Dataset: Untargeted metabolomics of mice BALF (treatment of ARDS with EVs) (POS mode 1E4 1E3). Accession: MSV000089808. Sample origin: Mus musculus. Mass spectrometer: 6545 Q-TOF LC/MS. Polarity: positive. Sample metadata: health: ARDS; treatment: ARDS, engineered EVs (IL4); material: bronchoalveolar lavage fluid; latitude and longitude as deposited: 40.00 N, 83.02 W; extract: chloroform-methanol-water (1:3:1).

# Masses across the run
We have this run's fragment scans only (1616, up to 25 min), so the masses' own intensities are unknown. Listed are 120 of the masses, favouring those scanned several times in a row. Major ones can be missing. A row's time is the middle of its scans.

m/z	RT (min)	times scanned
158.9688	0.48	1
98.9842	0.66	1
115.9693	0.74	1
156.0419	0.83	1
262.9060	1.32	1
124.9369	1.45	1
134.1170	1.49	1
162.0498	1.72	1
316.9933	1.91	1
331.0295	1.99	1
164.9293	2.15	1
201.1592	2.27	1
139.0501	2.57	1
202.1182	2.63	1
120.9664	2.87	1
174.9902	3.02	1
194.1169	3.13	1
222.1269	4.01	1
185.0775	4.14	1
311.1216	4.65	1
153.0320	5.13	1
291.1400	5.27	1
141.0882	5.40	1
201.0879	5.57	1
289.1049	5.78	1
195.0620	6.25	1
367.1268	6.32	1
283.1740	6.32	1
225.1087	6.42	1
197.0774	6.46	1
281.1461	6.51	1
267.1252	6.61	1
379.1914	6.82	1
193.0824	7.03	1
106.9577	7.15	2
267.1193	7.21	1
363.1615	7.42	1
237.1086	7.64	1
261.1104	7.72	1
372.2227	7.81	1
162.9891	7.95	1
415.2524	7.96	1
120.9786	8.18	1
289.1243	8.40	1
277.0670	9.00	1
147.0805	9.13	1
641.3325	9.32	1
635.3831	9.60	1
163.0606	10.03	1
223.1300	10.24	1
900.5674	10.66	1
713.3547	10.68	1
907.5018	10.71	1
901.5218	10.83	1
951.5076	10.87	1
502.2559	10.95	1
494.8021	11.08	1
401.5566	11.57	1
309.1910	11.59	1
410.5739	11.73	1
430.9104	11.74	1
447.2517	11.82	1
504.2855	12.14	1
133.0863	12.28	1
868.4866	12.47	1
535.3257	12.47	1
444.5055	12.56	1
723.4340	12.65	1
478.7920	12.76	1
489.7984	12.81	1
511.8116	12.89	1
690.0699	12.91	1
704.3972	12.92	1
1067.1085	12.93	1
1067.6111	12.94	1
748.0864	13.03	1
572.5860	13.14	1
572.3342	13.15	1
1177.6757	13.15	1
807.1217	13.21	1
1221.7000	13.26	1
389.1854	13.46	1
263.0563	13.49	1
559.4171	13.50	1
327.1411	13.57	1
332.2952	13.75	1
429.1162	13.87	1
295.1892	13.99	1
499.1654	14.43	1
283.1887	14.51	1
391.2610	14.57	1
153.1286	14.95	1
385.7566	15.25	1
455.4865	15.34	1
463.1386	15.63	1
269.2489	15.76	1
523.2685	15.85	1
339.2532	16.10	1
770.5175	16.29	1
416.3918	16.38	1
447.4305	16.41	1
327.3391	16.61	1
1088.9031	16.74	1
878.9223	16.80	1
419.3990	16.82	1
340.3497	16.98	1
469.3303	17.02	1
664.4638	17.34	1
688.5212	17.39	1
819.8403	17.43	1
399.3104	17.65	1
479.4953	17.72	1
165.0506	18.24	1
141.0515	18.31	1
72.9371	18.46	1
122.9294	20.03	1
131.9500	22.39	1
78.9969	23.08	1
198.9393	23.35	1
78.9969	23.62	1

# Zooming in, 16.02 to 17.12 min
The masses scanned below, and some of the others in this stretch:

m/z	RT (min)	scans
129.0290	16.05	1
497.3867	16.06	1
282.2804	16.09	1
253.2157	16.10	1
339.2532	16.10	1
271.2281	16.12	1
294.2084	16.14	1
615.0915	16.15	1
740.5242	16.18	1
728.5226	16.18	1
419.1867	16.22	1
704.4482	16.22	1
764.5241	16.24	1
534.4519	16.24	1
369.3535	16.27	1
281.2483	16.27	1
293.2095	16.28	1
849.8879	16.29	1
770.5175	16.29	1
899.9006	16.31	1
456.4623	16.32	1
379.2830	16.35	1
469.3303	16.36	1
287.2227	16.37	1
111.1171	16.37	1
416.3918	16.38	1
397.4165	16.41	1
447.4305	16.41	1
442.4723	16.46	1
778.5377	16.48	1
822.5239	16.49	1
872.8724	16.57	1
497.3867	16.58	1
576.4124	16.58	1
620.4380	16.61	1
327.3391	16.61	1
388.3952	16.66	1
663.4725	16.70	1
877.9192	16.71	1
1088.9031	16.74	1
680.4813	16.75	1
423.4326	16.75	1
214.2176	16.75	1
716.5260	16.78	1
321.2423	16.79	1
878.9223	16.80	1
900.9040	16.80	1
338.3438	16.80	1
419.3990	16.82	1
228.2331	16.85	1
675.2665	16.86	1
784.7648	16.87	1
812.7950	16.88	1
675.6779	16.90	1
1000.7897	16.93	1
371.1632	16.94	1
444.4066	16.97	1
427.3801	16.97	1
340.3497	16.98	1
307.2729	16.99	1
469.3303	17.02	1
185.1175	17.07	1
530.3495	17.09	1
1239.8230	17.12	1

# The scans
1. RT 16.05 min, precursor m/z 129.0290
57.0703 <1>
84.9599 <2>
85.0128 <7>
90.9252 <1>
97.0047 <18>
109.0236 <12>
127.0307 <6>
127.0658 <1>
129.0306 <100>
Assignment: Best ion formula, uncertain: C4H5N2O3+. A better scan would help confirm this.

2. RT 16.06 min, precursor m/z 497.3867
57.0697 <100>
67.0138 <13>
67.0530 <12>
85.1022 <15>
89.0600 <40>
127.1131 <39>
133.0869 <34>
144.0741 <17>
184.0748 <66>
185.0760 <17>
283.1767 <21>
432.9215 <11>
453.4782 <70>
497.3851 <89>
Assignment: No formula scored well. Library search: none.

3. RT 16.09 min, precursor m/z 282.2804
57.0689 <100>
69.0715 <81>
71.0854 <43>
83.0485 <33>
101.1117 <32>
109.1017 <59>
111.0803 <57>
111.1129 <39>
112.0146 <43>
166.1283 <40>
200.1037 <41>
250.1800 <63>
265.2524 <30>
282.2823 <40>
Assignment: Ion formula C18H36NO+; adduct and structure open. A better scan would help confirm this.

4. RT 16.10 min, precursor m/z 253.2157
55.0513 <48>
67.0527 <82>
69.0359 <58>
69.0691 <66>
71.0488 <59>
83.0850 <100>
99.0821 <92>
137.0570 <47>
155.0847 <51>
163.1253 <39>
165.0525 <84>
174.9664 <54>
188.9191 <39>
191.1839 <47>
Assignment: Best ion formula, uncertain: C16H29O2+. Some main peaks are unassigned, so the spectrum may be mixed.

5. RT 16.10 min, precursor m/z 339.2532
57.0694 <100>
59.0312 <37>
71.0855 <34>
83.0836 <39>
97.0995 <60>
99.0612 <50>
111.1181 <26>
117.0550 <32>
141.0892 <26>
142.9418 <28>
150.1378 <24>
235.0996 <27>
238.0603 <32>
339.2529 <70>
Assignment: No formula scored well. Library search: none.

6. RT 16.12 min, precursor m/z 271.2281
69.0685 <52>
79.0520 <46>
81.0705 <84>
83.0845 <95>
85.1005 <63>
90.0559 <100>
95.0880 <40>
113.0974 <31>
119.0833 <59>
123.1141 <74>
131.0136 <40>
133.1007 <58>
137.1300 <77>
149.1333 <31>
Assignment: Best ion formula, uncertain: C16H31O3+. A better scan would help confirm this. Some main peaks are unassigned, so the spectrum may be mixed.

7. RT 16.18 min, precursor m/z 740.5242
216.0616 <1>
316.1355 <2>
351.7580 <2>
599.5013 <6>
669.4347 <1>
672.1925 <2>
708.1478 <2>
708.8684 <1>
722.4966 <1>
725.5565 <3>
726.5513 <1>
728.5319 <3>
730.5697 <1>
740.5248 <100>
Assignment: Fragments are those of a phosphatidylethanolamine. Mass fits PE 36:4, C41H74NO8P, as [M+H]+. Only the total of carbons and double bonds is known.
Fragment ions: 740.5248 precursor; 669.4347 C36H64NO8P+•; 599.5013 C39H67O4+; 216.0616 C5H15NO6P+

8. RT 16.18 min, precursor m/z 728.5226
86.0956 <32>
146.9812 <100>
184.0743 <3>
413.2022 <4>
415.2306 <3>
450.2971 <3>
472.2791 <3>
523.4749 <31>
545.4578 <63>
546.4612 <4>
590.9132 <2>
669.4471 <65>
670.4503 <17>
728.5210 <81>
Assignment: Ion C38H76NNaO8P+, likely [M+Na]+ of C38H76NO8P; structure open.
Fragment ions: 728.5210 precursor; 669.4471 C35H67NaO8P+; 545.4578 C35H61O4+; 523.4749 C36H61NO+•; 146.9812 C2H5NaO4P+; 86.0956 C5H12N+

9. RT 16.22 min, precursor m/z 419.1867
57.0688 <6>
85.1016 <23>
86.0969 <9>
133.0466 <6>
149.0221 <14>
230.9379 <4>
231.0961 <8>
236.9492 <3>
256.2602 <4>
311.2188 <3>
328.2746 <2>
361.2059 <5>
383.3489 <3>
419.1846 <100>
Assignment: No formula scored well. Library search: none.

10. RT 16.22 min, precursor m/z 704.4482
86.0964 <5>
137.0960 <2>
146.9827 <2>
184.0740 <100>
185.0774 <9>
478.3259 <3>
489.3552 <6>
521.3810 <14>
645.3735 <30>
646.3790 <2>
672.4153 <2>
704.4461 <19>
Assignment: Ion C36H67NO10P+, likely [M+H]+ of C36H66NO10P; structure open. Class: Glycerophospholipids.
Fragment ions: 704.4461 precursor; 645.3735 C33H58O10P+; 521.3810 C31H53O6+; 489.3552 C30H49O5+; 86.0964 C5H12N+

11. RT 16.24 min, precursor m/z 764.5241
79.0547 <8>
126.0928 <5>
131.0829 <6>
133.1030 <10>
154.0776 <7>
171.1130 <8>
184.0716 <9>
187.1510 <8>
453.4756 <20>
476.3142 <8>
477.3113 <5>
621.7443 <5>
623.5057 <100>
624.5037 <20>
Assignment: Ion formula C43H75NO8P+; adduct and structure open.
Fragment ions: 623.5057 C41H67O4+; 477.3113 C28H46O4P+; 476.3142 C24H47NO6P+; 184.0716 C5H15NO4P+; 79.0547 C6H7+

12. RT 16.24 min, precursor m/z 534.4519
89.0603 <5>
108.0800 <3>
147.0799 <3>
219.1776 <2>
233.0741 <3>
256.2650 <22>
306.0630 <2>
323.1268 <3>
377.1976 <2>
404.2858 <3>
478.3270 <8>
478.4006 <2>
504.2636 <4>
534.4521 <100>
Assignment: Best ion formula, uncertain: C33H60NO4+. A better scan would help confirm this.

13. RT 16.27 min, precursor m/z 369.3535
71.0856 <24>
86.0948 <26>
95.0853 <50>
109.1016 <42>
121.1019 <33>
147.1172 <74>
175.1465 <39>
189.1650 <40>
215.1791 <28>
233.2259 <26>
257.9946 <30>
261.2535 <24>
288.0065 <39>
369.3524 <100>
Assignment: No formula scored well. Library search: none.

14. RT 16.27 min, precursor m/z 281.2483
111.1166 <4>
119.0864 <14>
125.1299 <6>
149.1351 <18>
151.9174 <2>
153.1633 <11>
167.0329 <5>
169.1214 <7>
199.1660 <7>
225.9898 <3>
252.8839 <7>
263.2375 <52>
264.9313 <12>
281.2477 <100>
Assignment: Best ion formula, uncertain: C18H33O2+.
Fragment ions: 281.2477 precursor; 263.2375 C18H31O+; 169.1214 C10H17O2+; 153.1633 C11H21+; 111.1166 C8H15+

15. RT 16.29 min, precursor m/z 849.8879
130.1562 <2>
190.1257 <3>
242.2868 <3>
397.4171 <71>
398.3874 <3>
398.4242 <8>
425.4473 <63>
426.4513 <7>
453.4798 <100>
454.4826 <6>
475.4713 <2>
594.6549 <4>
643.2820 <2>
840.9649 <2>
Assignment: Best ion formula, uncertain: C54H113N4O2+. Another ion of the same compound would help confirm this.
Fragment ions: 453.4798 C29H61N2O+; 425.4473 C27H57N2O+

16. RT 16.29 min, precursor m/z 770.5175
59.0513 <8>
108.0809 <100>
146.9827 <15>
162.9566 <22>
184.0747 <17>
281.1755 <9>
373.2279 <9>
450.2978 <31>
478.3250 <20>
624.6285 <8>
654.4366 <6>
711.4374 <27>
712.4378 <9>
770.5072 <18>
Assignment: No formula scored well. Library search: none.

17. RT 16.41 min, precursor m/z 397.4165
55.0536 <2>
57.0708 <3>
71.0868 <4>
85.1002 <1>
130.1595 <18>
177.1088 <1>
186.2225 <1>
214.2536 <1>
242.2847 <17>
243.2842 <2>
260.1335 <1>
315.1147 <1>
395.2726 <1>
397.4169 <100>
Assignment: Ion C25H53N2O+, likely [M+H]+ of C25H52N2O; structure open. Class: Organic carbonic acids and derivatives.
Fragment ions: 397.4169 precursor; 242.2847 C16H36N+; 130.1595 C8H20N+; 57.0708 C4H9+; 55.0536 C4H7+
Structure candidates for C25H52N2O [M+H]+, most likely first: 0.21 CCCCCCCCCCCCCCCCNC(=O)NCCCCCCCC (in silico); 0.04 1,1,3-tris(2-ethylhexyl)urea, CCCCC(CC)CNC(=O)N(CC(CC)CCCC)CC(CC)CCCC; 0.75 not listed

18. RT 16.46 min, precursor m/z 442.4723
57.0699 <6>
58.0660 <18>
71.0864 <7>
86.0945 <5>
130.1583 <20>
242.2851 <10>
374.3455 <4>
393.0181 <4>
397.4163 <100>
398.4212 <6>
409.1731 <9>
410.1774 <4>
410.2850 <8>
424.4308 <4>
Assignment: Losses from the precursor: C2H7N to 397.4163. Ranked ion formulas (unconfirmed): C27H60N3O+, score 0.16. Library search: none.

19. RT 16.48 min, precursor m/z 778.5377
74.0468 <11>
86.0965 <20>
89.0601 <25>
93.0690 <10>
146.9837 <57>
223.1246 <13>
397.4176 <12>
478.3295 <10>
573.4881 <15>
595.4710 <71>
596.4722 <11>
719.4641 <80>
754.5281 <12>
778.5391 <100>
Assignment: Level 4: C42H78NO8P | [M+Na]+.
Fragment ions: 778.5391 precursor; 719.4641 C39H69NaO8P+; 573.4881 C37H65O4+; 478.3295 C24H49NO6P+; 146.9837 C4H4O4P+; 93.0690 C7H9+; 86.0965 C5H12N+

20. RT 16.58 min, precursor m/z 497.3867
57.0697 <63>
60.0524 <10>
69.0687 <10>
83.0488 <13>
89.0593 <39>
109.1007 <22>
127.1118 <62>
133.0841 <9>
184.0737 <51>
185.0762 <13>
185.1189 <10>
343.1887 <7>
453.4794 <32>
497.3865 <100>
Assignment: No formula scored well. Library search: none.

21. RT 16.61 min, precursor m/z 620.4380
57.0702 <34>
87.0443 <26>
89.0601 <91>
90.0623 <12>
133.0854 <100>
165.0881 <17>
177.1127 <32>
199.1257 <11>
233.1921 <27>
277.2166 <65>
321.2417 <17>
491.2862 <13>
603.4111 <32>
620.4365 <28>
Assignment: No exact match. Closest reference: Nonoxynol-9, CCCCCCCCCc1ccc(OCCOCCOCCOCCOCCOCCOCCOCCOCCO)cc1 ([M+NH4]+ 634.4525), shifted by -14.0157 (-CH2). Formula C32H58O10, [M+NH4]+. The scaffold is a hypothesis.
Fragment ions: 620.4365 precursor; 603.4111 C32H59O10+; 491.2862 C24H43O10+; 321.2417 C20H33O3+; 277.2166 C18H29O2+; 177.1127 C8H17O4+; 133.0854 C6H13O3+; 89.0601 C4H9O2+; 87.0443 C4H7O2+; 57.0702 C4H9+

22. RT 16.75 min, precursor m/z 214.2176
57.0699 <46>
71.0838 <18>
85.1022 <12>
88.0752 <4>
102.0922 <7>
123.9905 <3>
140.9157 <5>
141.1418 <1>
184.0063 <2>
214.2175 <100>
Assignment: No formula scored well. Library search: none.

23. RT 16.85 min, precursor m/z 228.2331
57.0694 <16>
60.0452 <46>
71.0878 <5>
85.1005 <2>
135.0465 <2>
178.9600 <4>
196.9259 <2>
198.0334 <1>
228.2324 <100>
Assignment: Ion C14H30NO+, likely [M+H]+ of C14H29NO; structure open.
Fragment ions: 228.2324 precursor; 85.1005 C6H13+; 60.0452 C2H6NO+; 57.0694 C4H9+
Structure candidates for C14H29NO [M+H]+, most likely first: 0.48 N-dodecylacetamide, CCCCCCCCCCCCNC(C)=O; 0.52 not listed

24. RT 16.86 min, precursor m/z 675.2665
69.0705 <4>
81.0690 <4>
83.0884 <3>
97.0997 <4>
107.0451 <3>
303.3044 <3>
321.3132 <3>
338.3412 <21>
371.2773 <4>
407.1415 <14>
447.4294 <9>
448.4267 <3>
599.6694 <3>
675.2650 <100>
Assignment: No formula scored well. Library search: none.

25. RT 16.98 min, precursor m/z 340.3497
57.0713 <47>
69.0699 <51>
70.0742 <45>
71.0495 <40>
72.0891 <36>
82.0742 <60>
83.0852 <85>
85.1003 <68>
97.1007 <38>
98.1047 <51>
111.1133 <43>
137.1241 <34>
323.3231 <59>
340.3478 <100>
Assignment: Losses from the precursor: NH3 to 323.3231. No formula scored well. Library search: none.

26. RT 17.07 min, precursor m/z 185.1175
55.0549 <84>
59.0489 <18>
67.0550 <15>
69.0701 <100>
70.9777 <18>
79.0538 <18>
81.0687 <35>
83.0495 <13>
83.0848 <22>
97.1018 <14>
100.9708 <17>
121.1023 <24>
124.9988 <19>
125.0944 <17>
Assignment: Ion formula C10H17O3+; adduct and structure open.
Fragment ions: 97.1018 C7H13+; 83.0848 C6H11+; 83.0495 C5H7O+; 81.0687 C6H9+; 79.0538 C6H7+; 69.0701 C5H9+; 67.0550 C5H7+; 59.0489 C3H7O+; 55.0549 C4H7+
Structure candidates, most likely first: 0.15 Sebacic acid, O=C(O)CCCCCCCCC(=O)O as [M+H-H2O]+; 0.04 3-methyl-3-pentyloxolane-2,5-dione, CCCCCC1(C)CC(=O)OC1=O as [M+H]+; 0.81 not listed

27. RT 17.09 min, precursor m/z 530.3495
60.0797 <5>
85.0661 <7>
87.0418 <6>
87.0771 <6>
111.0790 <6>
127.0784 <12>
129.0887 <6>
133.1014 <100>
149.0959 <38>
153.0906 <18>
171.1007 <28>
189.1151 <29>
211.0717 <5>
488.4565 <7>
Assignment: Ion formula C31H48NO6+; adduct and structure open. Class: Benzene and substituted derivatives.
Fragment ions: 189.1151 C12H15NO+•; 171.1007 C9H15O3+; 153.0906 C9H13O2+; 149.0959 C10H13O+; 133.1014 C10H13+; 111.0790 C7H11O+

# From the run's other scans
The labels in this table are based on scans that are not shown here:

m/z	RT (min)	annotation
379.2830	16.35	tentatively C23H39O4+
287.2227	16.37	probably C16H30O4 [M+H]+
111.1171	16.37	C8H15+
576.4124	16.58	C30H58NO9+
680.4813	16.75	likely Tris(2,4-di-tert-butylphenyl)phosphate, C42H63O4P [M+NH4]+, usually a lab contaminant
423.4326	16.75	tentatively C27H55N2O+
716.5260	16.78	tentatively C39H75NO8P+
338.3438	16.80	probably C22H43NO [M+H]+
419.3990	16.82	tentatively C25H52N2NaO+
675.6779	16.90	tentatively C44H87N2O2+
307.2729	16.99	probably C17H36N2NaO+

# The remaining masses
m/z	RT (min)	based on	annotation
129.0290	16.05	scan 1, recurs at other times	tentatively C4H5N2O3+ (perhaps background, or a peak's tail)
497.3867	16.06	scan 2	unlabelled
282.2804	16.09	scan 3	probably C18H36NO+
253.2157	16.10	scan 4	tentatively C16H29O2+ (the spectrum may be mixed)
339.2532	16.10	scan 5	unlabelled
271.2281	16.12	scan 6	tentatively C16H31O3+ (the spectrum may be mixed)
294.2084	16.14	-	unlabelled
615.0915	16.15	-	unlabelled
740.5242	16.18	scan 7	PE 36:4, C41H74NO8P [M+H]+
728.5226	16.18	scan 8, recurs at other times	probably C38H76NO8P [M+Na]+ (perhaps background, or a peak's tail)
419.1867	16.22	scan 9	unlabelled
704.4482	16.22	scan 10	probably C36H66NO10P [M+H]+
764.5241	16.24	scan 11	C43H75NO8P+
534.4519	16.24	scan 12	tentatively C33H60NO4+
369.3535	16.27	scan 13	unlabelled
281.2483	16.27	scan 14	tentatively C18H33O2+
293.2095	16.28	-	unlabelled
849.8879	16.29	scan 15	tentatively C54H113N4O2+
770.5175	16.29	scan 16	unlabelled
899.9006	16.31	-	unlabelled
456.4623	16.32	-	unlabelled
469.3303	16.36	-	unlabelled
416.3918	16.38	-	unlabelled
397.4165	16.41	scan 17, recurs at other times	probably C25H52N2O [M+H]+ (perhaps background, or a peak's tail)
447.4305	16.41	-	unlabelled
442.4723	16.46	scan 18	unlabelled
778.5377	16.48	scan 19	probably C42H78NO8P [M+Na]+
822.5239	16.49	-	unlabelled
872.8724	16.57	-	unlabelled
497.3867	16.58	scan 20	unlabelled
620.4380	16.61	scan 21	probably C32H58O10 [M+NH4]+
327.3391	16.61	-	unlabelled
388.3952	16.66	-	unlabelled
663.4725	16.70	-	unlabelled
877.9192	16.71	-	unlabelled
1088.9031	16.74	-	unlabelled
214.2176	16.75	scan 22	unlabelled
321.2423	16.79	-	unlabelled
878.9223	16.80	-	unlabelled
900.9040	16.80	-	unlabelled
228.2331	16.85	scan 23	probably C14H29NO [M+H]+
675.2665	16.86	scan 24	unlabelled
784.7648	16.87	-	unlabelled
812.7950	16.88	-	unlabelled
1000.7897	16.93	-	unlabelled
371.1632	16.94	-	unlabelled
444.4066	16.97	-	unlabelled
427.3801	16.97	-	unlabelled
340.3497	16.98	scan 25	unlabelled
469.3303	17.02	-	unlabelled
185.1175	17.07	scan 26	C10H17O3+
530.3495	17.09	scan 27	C31H48NO6+
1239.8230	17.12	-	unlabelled